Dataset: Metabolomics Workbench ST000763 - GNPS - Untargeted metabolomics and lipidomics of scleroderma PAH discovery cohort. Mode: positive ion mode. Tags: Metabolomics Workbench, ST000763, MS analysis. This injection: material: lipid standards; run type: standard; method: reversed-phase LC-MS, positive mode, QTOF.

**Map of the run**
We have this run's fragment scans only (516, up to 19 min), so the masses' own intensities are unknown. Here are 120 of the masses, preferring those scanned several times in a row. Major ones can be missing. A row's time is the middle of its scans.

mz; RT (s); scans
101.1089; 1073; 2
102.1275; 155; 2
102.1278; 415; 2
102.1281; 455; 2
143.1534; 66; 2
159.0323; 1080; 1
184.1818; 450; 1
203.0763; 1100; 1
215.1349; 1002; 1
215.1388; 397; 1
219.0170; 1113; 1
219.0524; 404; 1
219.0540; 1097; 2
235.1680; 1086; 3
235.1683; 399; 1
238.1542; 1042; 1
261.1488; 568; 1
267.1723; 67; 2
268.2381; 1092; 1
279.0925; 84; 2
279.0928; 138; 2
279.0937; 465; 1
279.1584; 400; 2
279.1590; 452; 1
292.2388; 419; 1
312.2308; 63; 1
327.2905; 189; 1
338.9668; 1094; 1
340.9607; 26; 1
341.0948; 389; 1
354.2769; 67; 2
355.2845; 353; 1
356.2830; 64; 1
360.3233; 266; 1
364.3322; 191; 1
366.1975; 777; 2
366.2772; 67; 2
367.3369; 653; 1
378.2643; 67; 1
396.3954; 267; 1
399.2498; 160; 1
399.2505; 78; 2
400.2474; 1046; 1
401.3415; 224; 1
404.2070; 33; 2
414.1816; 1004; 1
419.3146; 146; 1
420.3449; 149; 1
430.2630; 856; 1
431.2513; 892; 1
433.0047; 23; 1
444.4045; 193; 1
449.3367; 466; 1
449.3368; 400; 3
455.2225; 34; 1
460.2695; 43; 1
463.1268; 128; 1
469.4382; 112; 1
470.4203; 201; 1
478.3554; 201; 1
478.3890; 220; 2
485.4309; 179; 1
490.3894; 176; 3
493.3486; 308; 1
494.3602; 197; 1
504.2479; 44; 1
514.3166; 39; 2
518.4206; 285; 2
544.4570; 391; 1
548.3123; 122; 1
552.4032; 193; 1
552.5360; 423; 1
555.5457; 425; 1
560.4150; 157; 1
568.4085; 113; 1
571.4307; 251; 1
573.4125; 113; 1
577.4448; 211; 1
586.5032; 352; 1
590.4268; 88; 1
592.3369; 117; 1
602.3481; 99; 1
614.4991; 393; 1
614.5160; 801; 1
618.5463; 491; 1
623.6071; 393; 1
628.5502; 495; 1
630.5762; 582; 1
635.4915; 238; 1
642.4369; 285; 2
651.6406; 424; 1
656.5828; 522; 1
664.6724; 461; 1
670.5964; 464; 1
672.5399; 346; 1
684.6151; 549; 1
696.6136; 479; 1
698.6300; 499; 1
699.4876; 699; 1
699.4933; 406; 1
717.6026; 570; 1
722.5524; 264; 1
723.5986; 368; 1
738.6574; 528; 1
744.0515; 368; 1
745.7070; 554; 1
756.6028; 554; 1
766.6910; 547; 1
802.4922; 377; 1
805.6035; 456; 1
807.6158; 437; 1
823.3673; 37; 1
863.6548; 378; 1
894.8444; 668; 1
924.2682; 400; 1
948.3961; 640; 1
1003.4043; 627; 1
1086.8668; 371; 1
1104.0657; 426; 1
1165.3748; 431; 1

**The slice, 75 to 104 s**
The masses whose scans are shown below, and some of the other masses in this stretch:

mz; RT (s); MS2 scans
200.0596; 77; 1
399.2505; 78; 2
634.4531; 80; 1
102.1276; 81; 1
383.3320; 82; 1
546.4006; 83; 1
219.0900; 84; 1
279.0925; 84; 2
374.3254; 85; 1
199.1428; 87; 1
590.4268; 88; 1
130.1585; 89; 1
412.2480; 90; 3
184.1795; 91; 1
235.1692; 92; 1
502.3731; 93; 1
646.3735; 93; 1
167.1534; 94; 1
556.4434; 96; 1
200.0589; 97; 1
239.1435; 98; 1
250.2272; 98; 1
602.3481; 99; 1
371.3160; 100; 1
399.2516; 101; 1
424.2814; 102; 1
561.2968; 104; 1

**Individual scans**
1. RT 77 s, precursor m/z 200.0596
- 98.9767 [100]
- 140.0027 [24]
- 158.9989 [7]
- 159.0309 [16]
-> Reads as calcium adduct ion (CaC7H14NO3+). (p = 0.58)

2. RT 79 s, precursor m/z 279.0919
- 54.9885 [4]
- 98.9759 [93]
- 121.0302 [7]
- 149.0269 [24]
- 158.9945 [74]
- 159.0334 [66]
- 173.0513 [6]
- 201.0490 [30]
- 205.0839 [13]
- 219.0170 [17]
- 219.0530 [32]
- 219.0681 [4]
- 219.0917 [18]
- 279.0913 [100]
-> Reads as metal adduct ion. (p = 0.56)

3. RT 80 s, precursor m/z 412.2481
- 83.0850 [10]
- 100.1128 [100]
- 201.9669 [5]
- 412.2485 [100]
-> Candidate ion formulas, none certain: C25H34NO4+, score 0.62. The first would be C25H33NO4 as [M+H]+. Assuming C25H34NO4+: fragments: 100.1128 C6H14N+, 83.0850 C6H11+.

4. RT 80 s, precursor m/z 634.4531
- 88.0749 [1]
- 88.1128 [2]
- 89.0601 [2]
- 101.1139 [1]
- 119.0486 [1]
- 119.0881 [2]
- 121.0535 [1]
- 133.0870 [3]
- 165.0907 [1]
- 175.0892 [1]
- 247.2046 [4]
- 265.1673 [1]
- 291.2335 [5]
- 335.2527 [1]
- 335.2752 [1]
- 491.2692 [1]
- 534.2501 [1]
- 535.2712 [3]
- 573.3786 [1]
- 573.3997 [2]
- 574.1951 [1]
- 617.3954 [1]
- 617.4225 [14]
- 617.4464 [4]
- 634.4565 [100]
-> Composition C33H64NO10+; not identified further. (p = 1.00). Likely class: Phenol ethers.
Peak assignments: 634.4565: C33H64NO10+ precursor; 617.4225: C33H61O10+ (NH3 lost); 573.3997: C31H57O9+ (C2H7NO lost); 335.2752: C25H35+; 291.2335: C19H31O2+; 247.2046: C17H27O+; 165.0907: C10H13O2+; 133.0870: C6H13O3+; 119.0486: C8H7O+; 89.0601: C4H9O2+

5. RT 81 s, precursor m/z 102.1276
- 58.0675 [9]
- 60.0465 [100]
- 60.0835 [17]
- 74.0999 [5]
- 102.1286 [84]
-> Tentative composition C6H16N+.

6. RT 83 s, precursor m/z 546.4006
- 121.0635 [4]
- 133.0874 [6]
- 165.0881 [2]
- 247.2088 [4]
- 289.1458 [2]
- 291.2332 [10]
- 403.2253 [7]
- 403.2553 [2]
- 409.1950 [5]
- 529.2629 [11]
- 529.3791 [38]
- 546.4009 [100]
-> Composition C29H56NO8+; not identified further. This scan alone may not settle the call.

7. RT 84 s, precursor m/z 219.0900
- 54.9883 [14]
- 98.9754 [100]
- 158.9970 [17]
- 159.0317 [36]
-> Reads as metal adduct ion. (p = 0.71)

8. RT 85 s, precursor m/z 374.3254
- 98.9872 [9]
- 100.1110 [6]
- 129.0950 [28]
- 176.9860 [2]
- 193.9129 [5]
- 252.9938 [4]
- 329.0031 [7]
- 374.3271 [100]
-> Tentative composition C21H44NO4+. This scan alone may not settle the call.

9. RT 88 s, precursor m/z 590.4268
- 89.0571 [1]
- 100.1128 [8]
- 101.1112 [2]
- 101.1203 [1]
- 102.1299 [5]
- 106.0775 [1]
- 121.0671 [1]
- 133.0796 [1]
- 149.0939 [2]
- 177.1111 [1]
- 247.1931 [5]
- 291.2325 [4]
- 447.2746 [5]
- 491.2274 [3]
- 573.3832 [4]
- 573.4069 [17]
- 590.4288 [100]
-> Tentative composition C31H60NO9+. This scan alone may not settle the call.

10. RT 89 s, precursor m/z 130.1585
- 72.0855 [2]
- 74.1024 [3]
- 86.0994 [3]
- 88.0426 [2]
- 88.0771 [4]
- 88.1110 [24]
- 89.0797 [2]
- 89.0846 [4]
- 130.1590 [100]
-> Tentative composition C8H20N+. The call may need more than this one scan. (p = 0.80).
Peak assignments: 130.1590: C8H20N+ precursor; 88.1110: C5H14N+ (C3H6 lost)

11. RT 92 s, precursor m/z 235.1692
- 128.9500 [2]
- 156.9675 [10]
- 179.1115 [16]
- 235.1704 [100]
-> Tentative composition C15H23O2+.

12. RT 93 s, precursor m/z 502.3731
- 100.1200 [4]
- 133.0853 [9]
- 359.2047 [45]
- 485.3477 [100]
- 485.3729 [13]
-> Candidate ion formulas, none certain: C27H52NO7+, score 0.86. The first would be C27H48O7 as [M+NH4]+. Assuming C27H52NO7+: peaks explained: 485.3477 C27H49O7+, 359.2047 C18H31O7+. Precursor loses NH3 to 485.3477.

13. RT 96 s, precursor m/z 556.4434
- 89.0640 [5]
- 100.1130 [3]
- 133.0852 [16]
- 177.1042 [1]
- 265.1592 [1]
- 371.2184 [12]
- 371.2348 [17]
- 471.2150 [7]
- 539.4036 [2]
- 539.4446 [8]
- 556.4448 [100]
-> Tentative composition C28H62NO9+.

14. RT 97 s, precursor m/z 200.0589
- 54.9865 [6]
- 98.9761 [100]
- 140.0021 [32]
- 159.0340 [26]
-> Reads as calcium adduct ion (CaC7H14NO3+). (p = 0.58)

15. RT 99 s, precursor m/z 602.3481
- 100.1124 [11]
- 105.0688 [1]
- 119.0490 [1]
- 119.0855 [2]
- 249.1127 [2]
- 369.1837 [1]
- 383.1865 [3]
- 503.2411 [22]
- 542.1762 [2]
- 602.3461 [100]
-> Candidate ion formulas, none certain: C37H48NO6+, score 0.15. Fragments with one fitting formula: 119.0855 C9H11+, 100.1124 C6H14N+.

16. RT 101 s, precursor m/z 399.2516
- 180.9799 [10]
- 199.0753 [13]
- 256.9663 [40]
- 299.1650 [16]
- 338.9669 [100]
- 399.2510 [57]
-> Tentative composition C18H40O7P+. Some main peaks are unassigned, so the spectrum may be mixed.

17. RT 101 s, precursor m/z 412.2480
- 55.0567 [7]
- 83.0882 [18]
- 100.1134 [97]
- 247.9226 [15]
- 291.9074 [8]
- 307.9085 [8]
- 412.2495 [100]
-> Candidate ion formulas, none certain: C25H34NO4+, score 0.09. Fragments with one fitting formula: 100.1134 C6H14N+.

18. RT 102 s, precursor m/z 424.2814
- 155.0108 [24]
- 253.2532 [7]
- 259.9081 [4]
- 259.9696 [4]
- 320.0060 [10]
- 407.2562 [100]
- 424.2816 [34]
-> Candidate ion formulas, none certain: C20H43NO6P+, score 0.76; C25H39NNaO3+, score 0.13. Assuming C20H43NO6P+: fragment formulas: 407.2562 C20H40O6P+, 253.2532 C17H33O+, 155.0108 C3H8O5P+. Precursor loses NH3 to 407.2562.

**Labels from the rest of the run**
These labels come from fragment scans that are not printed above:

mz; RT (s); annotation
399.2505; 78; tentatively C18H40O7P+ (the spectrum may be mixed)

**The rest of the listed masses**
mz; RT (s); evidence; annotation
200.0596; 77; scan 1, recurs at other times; probably a calcium adduct ion (perhaps background, or a peak's tail)
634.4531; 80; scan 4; C33H64NO10+
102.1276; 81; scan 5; tentatively C6H16N+
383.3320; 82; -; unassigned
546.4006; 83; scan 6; probably C29H56NO8+
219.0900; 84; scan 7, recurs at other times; probably a metal adduct ion (perhaps background, or a peak's tail)
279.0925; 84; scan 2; probably a metal adduct ion
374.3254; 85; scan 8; tentatively C21H44NO4+
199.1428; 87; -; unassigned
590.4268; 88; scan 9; tentatively C31H60NO9+
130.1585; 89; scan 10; tentatively C8H20N+
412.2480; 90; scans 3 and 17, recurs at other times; unassigned (perhaps background, or a peak's tail)
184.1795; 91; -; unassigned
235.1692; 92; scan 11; tentatively C15H23O2+
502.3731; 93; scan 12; unassigned
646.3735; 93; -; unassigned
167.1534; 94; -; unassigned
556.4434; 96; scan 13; tentatively C28H62NO9+
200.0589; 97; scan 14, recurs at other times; probably a calcium adduct ion (perhaps background, or a peak's tail)
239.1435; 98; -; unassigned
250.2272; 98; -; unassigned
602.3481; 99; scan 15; unassigned
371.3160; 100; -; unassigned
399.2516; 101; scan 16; tentatively C18H40O7P+ (the spectrum may be mixed)
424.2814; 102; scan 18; unassigned
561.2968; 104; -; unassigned